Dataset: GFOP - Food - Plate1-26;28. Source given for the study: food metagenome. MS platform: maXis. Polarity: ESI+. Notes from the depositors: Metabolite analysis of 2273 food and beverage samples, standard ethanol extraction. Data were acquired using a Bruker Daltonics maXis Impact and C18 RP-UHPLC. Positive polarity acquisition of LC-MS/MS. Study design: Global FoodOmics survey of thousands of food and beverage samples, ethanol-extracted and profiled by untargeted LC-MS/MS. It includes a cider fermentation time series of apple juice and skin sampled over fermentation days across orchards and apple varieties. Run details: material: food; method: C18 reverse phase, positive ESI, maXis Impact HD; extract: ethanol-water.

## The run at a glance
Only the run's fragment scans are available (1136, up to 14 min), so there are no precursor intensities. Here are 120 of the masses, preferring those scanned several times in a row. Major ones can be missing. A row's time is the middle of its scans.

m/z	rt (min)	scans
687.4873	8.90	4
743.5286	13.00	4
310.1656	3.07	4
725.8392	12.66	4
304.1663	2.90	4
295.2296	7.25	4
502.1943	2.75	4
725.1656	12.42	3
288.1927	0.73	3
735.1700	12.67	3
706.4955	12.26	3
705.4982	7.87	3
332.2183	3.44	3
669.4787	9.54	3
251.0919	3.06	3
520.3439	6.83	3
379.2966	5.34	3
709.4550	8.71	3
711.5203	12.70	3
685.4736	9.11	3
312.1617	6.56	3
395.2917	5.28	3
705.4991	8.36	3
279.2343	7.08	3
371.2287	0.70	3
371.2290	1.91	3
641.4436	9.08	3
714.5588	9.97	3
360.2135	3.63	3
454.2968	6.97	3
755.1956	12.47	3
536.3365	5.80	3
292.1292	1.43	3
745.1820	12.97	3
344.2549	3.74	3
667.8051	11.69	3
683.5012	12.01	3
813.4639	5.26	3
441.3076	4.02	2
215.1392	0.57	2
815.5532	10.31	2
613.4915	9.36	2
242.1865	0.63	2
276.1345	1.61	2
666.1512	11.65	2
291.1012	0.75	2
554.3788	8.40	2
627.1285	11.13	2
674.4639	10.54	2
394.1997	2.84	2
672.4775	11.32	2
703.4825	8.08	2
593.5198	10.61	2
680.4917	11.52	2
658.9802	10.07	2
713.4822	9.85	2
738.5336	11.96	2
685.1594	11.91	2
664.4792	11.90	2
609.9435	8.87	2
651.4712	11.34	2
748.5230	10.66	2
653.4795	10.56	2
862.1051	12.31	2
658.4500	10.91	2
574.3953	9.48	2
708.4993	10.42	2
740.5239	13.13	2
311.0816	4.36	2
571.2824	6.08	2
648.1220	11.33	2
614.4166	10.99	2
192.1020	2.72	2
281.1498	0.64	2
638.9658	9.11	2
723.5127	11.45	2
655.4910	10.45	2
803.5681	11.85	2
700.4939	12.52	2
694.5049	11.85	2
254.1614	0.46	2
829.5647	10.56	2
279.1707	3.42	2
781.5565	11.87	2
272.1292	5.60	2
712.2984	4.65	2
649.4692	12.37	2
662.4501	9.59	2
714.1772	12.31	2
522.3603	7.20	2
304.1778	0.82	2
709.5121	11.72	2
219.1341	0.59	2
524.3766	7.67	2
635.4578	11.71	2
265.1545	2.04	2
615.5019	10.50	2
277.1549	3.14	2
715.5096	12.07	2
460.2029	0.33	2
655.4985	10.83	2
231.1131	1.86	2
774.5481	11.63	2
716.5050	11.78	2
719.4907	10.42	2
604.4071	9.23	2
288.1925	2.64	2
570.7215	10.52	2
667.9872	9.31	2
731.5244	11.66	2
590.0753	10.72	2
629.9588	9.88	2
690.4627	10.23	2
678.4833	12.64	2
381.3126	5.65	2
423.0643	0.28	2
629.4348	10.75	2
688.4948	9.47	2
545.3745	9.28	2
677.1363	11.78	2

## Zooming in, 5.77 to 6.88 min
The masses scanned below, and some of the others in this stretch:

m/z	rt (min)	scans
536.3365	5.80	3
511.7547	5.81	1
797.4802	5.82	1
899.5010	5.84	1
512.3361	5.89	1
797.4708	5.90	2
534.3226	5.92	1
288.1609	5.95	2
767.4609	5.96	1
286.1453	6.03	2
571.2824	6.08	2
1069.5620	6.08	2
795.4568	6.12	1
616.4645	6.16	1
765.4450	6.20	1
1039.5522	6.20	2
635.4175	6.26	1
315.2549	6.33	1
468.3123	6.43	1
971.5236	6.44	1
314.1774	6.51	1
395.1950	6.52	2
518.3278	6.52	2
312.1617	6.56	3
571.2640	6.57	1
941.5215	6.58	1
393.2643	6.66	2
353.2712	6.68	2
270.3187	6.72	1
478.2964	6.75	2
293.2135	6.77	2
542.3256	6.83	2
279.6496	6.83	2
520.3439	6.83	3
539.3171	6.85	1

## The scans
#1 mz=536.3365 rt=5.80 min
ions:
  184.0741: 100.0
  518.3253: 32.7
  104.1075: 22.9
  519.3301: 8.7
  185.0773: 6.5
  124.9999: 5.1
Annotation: Ion C26H51NO8P+, likely [M+H]+ of C26H50NO8P; structure open. Likely class: Glycerophospholipids.
Assigned peaks: m/z 104.1075 C5H14NO+; m/z 124.9999 C2H6O4P+; m/z 184.0741 C5H15NO4P+; m/z 518.3253 C26H49NO7P+ loss of H2O

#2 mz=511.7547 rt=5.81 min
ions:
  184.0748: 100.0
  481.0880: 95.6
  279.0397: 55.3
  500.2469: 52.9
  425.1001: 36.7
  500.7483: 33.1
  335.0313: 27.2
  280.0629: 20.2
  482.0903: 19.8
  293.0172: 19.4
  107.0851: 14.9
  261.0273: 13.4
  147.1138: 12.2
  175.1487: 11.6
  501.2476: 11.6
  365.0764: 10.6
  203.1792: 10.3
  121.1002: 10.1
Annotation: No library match. No formula scored well.

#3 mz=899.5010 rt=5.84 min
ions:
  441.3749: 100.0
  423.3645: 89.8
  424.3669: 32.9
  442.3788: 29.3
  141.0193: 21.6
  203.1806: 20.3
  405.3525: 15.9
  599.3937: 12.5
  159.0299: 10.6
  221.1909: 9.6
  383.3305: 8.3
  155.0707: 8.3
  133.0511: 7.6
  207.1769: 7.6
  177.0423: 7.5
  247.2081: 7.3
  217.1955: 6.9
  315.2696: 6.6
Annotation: Tentatively CC1(C)CC(O)C2(C)CCC3(C)C(=CCC4C5(C)CCC(OC6OC(C(=O)O)C(O)C(O)C6OC6OCC(O)C(O)C6OC6OCC(O)C(O)C6O)C(C)(CO)C5CCC43C)C2C1 or a related isomer (C46H74O17, [M+H]+).
Possible structures for C46H74O17 [M+H]+ (probability): CC1(C)CC(O)C2(C)CCC3(C)C(=CCC4C5(C)CCC(OC6OC(C(=O)O)C(O)C(O)C6OC6OCC(O)C(O)C6OC6OCC(O)C(O)C6O)C(C)(CO)C5CCC43C)C2C1 (0.25); something else (0.75)
Assigned peaks: m/z 133.0511 C5H9O4+; m/z 141.0193 C6H5O4+; m/z 155.0707 C8H11O3+; m/z 159.0299 C6H7O5+; m/z 203.1806 C15H23+; m/z 217.1955 C16H25+; m/z 221.1909 C15H25O+; m/z 247.2081 C17H27O+; m/z 315.2696 C22H35O+; m/z 383.3305 C27H43O+; m/z 405.3525 C30H45+; m/z 423.3645 C30H47O+; m/z 441.3749 C30H49O2+; m/z 599.3937 C36H55O7+

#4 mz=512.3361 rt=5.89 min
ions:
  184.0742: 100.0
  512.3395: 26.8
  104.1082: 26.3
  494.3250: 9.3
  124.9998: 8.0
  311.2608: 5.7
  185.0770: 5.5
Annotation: A weak lead: LPC 16:0;O, C24H50NO8P, [M+H]+.
Assigned peaks: m/z 104.1082 C5H14NO+; m/z 124.9998 C2H6O4P+; m/z 184.0742 C5H15NO4P+; m/z 311.2608 C19H35O3+; m/z 494.3250 C24H49NO7P+ loss of H2O; m/z 512.3395 C24H51NO8P+ precursor

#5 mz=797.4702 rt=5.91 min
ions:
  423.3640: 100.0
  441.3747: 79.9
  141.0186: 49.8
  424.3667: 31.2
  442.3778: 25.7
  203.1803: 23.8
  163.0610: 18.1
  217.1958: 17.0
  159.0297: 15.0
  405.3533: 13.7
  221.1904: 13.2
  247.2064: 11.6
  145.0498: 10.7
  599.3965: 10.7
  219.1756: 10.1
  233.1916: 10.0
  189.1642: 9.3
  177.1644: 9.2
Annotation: Tentatively Soyasaponin III, CC1(C)CC(O)C2(C)CCC3(C)C(=CCC4C5(C)CCC(OC6OC(C(=O)O)C(O)C(O)C6OC6OC(CO)C(O)C(O)C6O)C(C)(CO)C5CCC43C)C2C1 or a related isomer (C42H68O14, [M+H]+). Likely class: Prenol lipids.
Assigned peaks: m/z 141.0186 C6H5O4+; m/z 145.0498 C6H9O4+; m/z 159.0297 C6H7O5+; m/z 163.0610 C6H11O5+; m/z 177.1644 C13H21+; m/z 189.1642 C14H21+; m/z 203.1803 C15H23+; m/z 217.1958 C16H25+; m/z 219.1756 C15H23O+; m/z 221.1904 C15H25O+; m/z 233.1916 C16H25O+; m/z 247.2064 C17H27O+; m/z 405.3533 C30H45+; m/z 423.3640 C30H47O+; m/z 441.3747 C30H49O2+; m/z 599.3965 C36H55O7+

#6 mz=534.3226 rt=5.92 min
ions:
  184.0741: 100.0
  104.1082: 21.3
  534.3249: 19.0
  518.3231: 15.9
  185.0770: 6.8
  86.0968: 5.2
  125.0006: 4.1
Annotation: A weak lead: PC 18:2, C26H48NO8P, [M+H]+.
Assigned peaks: m/z 86.0968 C5H12N+; m/z 104.1082 C5H14NO+; m/z 125.0006 C2H6O4P+; m/z 184.0741 C5H15NO4P+; m/z 534.3249 C26H49NO8P+ precursor

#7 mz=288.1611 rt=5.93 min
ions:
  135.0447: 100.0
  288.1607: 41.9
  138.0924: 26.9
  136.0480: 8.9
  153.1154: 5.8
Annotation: Neutral formula C17H21NO3 ([M+H]+); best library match Piperanine, SMILES O=C(C=CCCc1ccc2c(c1)OCO2)N1CCCCC1. Class: Organoheterocyclic compounds / Benzodioxoles.
Assigned peaks: m/z 135.0447 C8H7O2+ methylenedioxybenzyl or methoxybenzoyl; m/z 138.0924 C8H12NO+ (piece *C=CC(=O)N1CCCCC1); m/z 288.1607 C17H22NO3+ precursor

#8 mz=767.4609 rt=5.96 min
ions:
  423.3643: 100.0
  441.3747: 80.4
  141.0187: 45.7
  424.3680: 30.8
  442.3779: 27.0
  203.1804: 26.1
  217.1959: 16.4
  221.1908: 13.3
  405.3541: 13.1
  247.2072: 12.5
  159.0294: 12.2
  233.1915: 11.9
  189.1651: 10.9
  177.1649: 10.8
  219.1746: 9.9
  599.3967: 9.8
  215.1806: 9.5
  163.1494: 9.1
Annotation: [M+H]+ of C41H66O13; probably Soyasaponin IV, CC1(C)CC(O)C2(C)CCC3(C)C(=CCC4C5(C)CCC(OC6OC(C(=O)O)C(O)C(O)C6OC6OCC(O)C(O)C6O)C(C)(CO)C5CCC43C)C2C1 or a near isomer.
Possible structures for C41H66O13 [M+H]+ (probability): Soyasaponin IV, CC1(C)CC(O)C2(C)CCC3(C)C(=CCC4C5(C)CCC(OC6OC(C(=O)O)C(O)C(O)C6OC6OCC(O)C(O)C6O)C(C)(CO)C5CCC43C)C2C1 (0.31); CC1(C)CC(O)C2(C)CCC3(C)C(=CCC4C5(C)CCC(OC6OC(C(=O)O)C(O)C(O)C6OC6OC(CO)C(O)C6O)C(C)(CO)C5CCC43C)C2C1 (0.05); something else (0.64)
Assigned peaks: m/z 141.0187 C6H5O4+; m/z 159.0294 C6H7O5+; m/z 163.1494 C12H19+; m/z 177.1649 C13H21+; m/z 189.1651 C14H21+; m/z 203.1804 C15H23+; m/z 215.1806 C16H23+; m/z 217.1959 C16H25+; m/z 219.1746 C15H23O+; m/z 221.1908 C15H25O+; m/z 233.1915 C16H25O+; m/z 247.2072 C17H27O+; m/z 405.3541 C30H45+; m/z 423.3643 C30H47O+; m/z 441.3747 C30H49O2+; m/z 599.3967 C36H55O7+

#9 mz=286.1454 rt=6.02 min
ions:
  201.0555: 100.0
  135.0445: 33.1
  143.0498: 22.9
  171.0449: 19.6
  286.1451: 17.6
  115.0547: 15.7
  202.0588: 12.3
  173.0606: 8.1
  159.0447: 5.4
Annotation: [M+H]+, C17H19NO3, C1CCCCN1C(=O)C=CC=Cc1ccc2c(c1)OCO2, Piperine [level 2]. (Alkaloids and derivatives).
Assigned peaks: m/z 115.0547 C9H7+; m/z 135.0445 C8H7O2+; m/z 143.0498 C10H7O+; m/z 159.0447 C10H7O2+; m/z 171.0449 C11H7O2+; m/z 173.0606 C11H9O2+ (piece *C=CC=Cc1ccc2c(c1)OCO2); m/z 201.0555 C12H9O3+ (piece *C(=O)C=CC=Cc1ccc2c(c1)OCO2); m/z 286.1451 C17H20NO3+ precursor

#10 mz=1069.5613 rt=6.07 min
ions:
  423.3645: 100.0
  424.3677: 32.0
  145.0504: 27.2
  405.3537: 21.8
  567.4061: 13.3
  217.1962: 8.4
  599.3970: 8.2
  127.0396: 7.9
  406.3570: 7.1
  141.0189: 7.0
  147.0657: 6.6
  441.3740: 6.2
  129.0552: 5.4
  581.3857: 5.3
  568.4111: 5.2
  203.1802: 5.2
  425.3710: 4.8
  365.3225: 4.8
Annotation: [M+H]+ of C54H84O21; probably Soyasaponin bg, CC1=C(O)C(=O)CC(OC2CC(C)(C)CC3C4=CCC5C6(C)CCC(OC7OC(C(=O)O)C(O)C(O)C7OC7OC(CO)C(O)C(O)C7OC7OC(C)C(O)C(O)C7O)C(C)(CO)C6CCC5(C)C4(C)CCC23C)O1 or a near isomer.
Assigned peaks: m/z 127.0396 C6H7O3+; m/z 129.0552 C6H9O3+; m/z 141.0189 C6H5O4+; m/z 145.0504 C6H9O4+; m/z 147.0657 C6H11O4+; m/z 203.1802 C15H23+; m/z 217.1962 C16H25+; m/z 365.3225 C27H41+; m/z 405.3537 C30H45+; m/z 423.3645 C30H47O+; m/z 441.3740 C30H49O2+

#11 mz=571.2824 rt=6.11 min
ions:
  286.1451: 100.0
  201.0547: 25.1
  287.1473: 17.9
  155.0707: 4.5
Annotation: Comes out with scan 9, and together they fit one molecule, C17H19NO3, as [M+H]+ there and [2M+H]+ here. That would make the ion C34H39N2O6+.
Assigned peaks: m/z 155.0707 C8H11O3+; m/z 201.0547 C12H9O3+; m/z 286.1451 C17H20NO3+

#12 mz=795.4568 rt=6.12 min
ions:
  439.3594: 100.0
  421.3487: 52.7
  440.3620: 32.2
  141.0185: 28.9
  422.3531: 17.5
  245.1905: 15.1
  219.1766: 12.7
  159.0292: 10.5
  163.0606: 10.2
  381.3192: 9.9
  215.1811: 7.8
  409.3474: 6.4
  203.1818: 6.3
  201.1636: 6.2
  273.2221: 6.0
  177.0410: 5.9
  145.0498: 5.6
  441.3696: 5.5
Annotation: [M+H]+ of C42H66O14; probably CC1(C)CC(=O)C2(C)CCC3(C)C(=CCC4C5(C)CCC(OC6OC(C(=O)O)C(O)C(O)C6OC6OC(CO)C(O)C(O)C6O)C(C)(CO)C5CCC43C)C2C1 or a near isomer.
Assigned peaks: m/z 141.0185 C6H5O4+; m/z 145.0498 C6H9O4+; m/z 159.0292 C6H7O5+; m/z 163.0606 C6H11O5+; m/z 177.0410 C6H9O6+; m/z 201.1636 C15H21+; m/z 215.1811 C16H23+; m/z 219.1766 C15H23O+; m/z 245.1905 C17H25O+; m/z 273.2221 C19H29O+; m/z 381.3192 C27H41O+; m/z 409.3474 C29H45O+; m/z 421.3487 C30H45O+; m/z 439.3594 C30H47O2+

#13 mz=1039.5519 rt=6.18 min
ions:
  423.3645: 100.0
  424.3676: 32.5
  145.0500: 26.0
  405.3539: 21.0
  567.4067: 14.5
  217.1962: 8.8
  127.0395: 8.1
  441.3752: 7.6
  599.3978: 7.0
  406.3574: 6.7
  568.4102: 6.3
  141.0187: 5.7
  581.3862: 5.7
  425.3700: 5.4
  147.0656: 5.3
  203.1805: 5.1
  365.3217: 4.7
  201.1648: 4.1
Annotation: [M+H]+ of C53H82O20; probably 3-Rha(1-2)Ara(1-2)GluA-22-DDMP Soyasaponenol B (NMR), CC1=C(O)C(=O)CC(OC2CC(C)(C)CC3C4=CCC5C6(C)CCC(OC7OC(C(=O)O)C(O)C(O)C7OC7OCC(O)C(O)C7OC7OC(C)C(O)C(O)C7O)C(C)(CO)C6CCC5(C)C4(C)CCC23C)O1 or a near isomer. Likely class: Organooxygen compounds.
Assigned peaks: m/z 127.0395 C6H7O3+; m/z 141.0187 C6H5O4+; m/z 145.0500 C6H9O4+; m/z 147.0656 C6H11O4+; m/z 201.1648 C15H21+; m/z 203.1805 C15H23+; m/z 217.1962 C16H25+; m/z 365.3217 C27H41+; m/z 405.3539 C30H45+; m/z 423.3645 C30H47O+; m/z 441.3752 C30H49O2+; m/z 581.3862 C36H53O6+

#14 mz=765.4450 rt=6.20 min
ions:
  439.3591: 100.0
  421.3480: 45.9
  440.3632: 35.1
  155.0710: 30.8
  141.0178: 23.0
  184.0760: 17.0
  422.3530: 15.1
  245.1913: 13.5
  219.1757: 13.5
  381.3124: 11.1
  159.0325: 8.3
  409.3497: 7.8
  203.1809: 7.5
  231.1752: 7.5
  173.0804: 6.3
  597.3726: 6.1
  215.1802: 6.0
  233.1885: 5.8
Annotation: Ion C41H65O13+, likely [M+H]+ of C41H64O13; structure open.
Assigned peaks: m/z 141.0178 C6H5O4+; m/z 155.0710 C8H11O3+; m/z 173.0804 C8H13O4+; m/z 203.1809 C15H23+; m/z 215.1802 C16H23+; m/z 219.1757 C15H23O+; m/z 231.1752 C16H23O+; m/z 245.1913 C17H25O+; m/z 409.3497 C29H45O+; m/z 421.3480 C30H45O+; m/z 439.3591 C30H47O2+

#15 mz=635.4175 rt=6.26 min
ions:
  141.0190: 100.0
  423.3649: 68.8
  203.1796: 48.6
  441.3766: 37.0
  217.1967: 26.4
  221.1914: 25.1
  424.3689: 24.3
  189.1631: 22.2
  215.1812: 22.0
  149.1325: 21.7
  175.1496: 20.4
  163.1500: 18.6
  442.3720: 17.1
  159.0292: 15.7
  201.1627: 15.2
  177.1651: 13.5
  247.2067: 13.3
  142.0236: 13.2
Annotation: Ion C36H59O9+, likely [M+H]+ of C36H58O9; structure open.
Possible structures for C36H58O9 [M+H]+ (probability): soyasapogenol B 3-O-beta-glucuronide, CC1(C)CC(O)C2(C)CCC3(C)C(=CCC4C5(C)CCC(OC6OC(C(=O)O)C(O)C(O)C6O)C(C)(CO)C5CCC43C)C2C1 (0.17); something else (0.83)
Assigned peaks: m/z 141.0190 C6H5O4+; m/z 149.1325 C11H17+; m/z 159.0292 C6H7O5+; m/z 175.1496 C13H19+; m/z 177.1651 C13H21+; m/z 189.1631 C14H21+; m/z 201.1627 C15H21+; m/z 203.1796 C15H23+; m/z 215.1812 C16H23+; m/z 217.1967 C16H25+; m/z 221.1914 C15H25O+; m/z 247.2067 C17H27O+; m/z 423.3649 C30H47O+; m/z 441.3766 C30H49O2+

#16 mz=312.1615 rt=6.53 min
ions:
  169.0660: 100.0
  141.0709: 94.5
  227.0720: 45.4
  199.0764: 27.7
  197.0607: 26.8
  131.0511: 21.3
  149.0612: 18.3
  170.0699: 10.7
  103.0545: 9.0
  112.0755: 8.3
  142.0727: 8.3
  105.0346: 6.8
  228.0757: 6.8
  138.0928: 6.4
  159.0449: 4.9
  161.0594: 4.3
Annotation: Composition C19H22NO3+; not identified further. Likely class: Benzodioxoles.
Assigned peaks: m/z 103.0545 C8H7+; m/z 105.0346 C7H5O+; m/z 112.0755 C6H10NO+; m/z 138.0928 C8H12NO+; m/z 141.0709 C11H9+; m/z 149.0612 C9H9O2+; m/z 159.0449 C10H7O2+; m/z 161.0594 C10H9O2+; m/z 169.0660 C12H9O+; m/z 197.0607 C13H9O2+; m/z 199.0764 C13H11O2+; m/z 227.0720 C14H11O3+ loss of C5H11N

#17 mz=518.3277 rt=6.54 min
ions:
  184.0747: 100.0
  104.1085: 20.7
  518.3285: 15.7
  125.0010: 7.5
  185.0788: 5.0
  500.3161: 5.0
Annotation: LPC 18:3, C26H48NO7P, [M+H]+; lysophosphatidylcholine by its class-specific fragments.
Assigned peaks: m/z 104.1085 C5H14NO+; m/z 125.0010 C2H6O4P+; m/z 500.3161 C26H47NO6P+ loss of H2O; m/z 518.3285 C26H49NO7P+ precursor

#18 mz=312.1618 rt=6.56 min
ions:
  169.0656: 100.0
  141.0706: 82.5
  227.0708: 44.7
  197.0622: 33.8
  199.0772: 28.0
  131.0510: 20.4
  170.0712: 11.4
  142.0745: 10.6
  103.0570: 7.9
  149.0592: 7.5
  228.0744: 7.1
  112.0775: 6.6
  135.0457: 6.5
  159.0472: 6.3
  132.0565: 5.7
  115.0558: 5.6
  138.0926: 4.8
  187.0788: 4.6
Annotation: Composition C19H22NO3+; not identified further. Likely class: Benzodioxoles.
Assigned peaks: m/z 138.0926 C8H12NO+; m/z 141.0706 C11H9+; m/z 149.0592 C9H9O2+; m/z 169.0656 C12H9O+; m/z 199.0772 C13H11O2+; m/z 227.0708 C14H11O3+ loss of C5H11N

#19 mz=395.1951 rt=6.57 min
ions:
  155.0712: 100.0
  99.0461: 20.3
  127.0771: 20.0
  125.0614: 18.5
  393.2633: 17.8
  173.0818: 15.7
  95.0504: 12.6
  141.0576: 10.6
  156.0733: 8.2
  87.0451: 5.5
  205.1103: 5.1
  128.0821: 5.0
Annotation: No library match. No formula scored well. By mass alone: 95.0504 C6H7O+, 87.0451 C4H7O2+.

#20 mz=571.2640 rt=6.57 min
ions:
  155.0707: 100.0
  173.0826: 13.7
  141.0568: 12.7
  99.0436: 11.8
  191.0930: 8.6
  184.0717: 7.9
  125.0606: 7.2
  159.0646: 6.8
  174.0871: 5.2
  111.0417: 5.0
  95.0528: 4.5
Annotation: Best ion formula, uncertain: C24H43O15+.
Assigned peaks: m/z 99.0436 C5H7O2+; m/z 125.0606 C7H9O2+; m/z 155.0707 C8H11O3+; m/z 159.0646 C7H11O4+; m/z 173.0826 C8H13O4+; m/z 191.0930 C8H15O5+

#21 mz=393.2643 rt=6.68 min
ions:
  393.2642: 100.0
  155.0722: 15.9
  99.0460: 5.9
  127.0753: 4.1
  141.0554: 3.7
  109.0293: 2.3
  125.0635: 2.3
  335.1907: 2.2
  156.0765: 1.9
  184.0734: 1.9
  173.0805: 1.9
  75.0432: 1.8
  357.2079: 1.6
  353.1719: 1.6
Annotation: Best ion formula, uncertain: C23H37O5+. This scan alone may not settle the call.

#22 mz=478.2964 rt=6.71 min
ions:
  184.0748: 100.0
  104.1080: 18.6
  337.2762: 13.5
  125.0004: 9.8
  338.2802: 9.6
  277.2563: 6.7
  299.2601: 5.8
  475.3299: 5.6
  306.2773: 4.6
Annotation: Composition C23H45NO7P+; not identified further. Likely class: Glycerophospholipids.
Assigned peaks: m/z 104.1080 C5H14NO+; m/z 125.0004 C2H6O4P+; m/z 299.2601 C18H35O3+; m/z 337.2762 C21H37O3+; m/z 338.2802 C17H41NO3P+

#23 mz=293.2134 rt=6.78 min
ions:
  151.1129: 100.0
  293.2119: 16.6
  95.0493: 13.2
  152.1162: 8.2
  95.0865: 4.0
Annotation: Composition C18H29O3+; not identified further.
Possible structures for C18H28O3 [M+H]+ (probability): CCCCCc1ccc(C=CCCCCCCC(=O)O)o1 (in silico) (0.12); something else (0.88)
Assigned peaks: m/z 95.0493 C6H7O+; m/z 95.0865 C7H11+; m/z 151.1129 C10H15O+; m/z 293.2119 C18H29O3+ precursor

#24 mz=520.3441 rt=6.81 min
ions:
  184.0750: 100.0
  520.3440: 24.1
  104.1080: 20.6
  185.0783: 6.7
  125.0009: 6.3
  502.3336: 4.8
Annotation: Lipid: LPC 18:2 (C26H50NO7P, [M+H]+).
Assigned peaks: m/z 104.1080 C5H14NO+; m/z 125.0009 C2H6O4P+; m/z 502.3336 C26H49NO6P+ loss of H2O; m/z 520.3440 C26H51NO7P+ precursor

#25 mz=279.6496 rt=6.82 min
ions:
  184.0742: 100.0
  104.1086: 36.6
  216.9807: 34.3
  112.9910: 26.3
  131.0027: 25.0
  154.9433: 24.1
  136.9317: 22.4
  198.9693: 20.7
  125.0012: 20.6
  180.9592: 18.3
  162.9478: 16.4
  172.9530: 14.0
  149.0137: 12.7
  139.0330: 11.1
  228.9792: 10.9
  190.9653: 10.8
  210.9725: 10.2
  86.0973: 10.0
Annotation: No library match. No formula scored well.

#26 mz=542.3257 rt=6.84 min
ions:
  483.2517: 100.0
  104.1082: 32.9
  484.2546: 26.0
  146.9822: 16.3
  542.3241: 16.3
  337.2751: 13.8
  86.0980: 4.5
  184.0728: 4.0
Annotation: Appears at about the same time as scan 24, and the two masses fit one molecule, C26H50NO7P, as [M+H]+ there and [M+Na]+ here. That would make the ion C26H50NNaO7P+.
Assigned peaks: m/z 104.1082 C5H14NO+; m/z 146.9822 C2H5NaO4P+; m/z 337.2751 C21H37O3+; m/z 483.2517 C23H41NaO7P+ loss of C3H9N; m/z 542.3241 C26H50NNaO7P+ precursor

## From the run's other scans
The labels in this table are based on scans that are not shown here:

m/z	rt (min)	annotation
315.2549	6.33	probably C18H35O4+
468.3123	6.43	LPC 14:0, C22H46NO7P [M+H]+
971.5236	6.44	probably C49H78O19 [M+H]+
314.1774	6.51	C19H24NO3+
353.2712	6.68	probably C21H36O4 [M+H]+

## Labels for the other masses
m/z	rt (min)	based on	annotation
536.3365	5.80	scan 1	probably C26H50NO8P [M+H]+
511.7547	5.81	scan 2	unknown
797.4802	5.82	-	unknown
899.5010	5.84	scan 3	tentatively CC1(C)CC(O)C2(C)CCC3(C)C(=CCC4C5(C)CCC(OC6OC(C(=O)O)C(O)C(O)C6OC6OCC(O)C(O)C6OC6OCC(O)C(O)C6O)C(C)(CO)C5CCC43C)C2C1 or an isomer, C46H74O17 [M+H]+
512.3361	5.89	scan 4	tentatively LPC 16:0;O, C24H50NO8P [M+H]+
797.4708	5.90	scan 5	tentatively Soyasaponin III or an isomer, C42H68O14 [M+H]+
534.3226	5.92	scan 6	tentatively PC 18:2, C26H48NO8P [M+H]+
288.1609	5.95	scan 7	putatively Piperanine, C17H21NO3 [M+H]+
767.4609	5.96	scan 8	likely Soyasaponin IV or an isomer, C41H66O13 [M+H]+
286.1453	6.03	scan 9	putatively Piperine, C17H19NO3 [M+H]+
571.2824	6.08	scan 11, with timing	probably [2M+H]+ of the molecule that gives 286.1453 (putatively Piperine)
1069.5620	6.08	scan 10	likely Soyasaponin bg or an isomer, C54H84O21 [M+H]+
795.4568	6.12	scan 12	likely CC1(C)CC(=O)C2(C)CCC3(C)C(=CCC4C5(C)CCC(OC6OC(C(=O)O)C(O)C(O)C6OC6OC(CO)C(O)C(O)C6O)C(C)(CO)C5CCC43C)C2C1 or an isomer, C42H66O14 [M+H]+
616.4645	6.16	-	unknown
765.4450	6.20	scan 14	probably C41H64O13 [M+H]+
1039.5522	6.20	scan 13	likely 3-Rha(1-2)Ara(1-2)GluA-22-DDMP Soyasaponenol B (NMR) or an isomer, C53H82O20 [M+H]+
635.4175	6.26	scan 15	probably C36H58O9 [M+H]+
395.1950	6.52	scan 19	unknown
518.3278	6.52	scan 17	LPC 18:3, C26H48NO7P [M+H]+
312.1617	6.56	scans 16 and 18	C19H22NO3+
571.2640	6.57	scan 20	tentatively C24H43O15+
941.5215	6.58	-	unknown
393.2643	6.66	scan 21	tentatively C23H37O5+
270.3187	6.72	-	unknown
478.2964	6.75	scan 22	C23H45NO7P+
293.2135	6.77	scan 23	C18H29O3+
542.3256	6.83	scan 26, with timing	probably [M+Na]+ of the molecule that gives 520.3439 (LPC 18:2)
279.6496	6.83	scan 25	unknown
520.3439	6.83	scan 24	LPC 18:2, C26H50NO7P [M+H]+
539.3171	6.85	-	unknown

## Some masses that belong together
- At 6.03 min, 2 masses probably come from one molecule, putatively Piperine (C17H19NO3): 286.1453 [M+H]+ and 571.2824 [2M+H]+.
- At 6.83 min, 2 masses probably come from one molecule, LPC 18:2 (C26H50NO7P): 520.3439 [M+H]+ and 542.3256 [M+Na]+.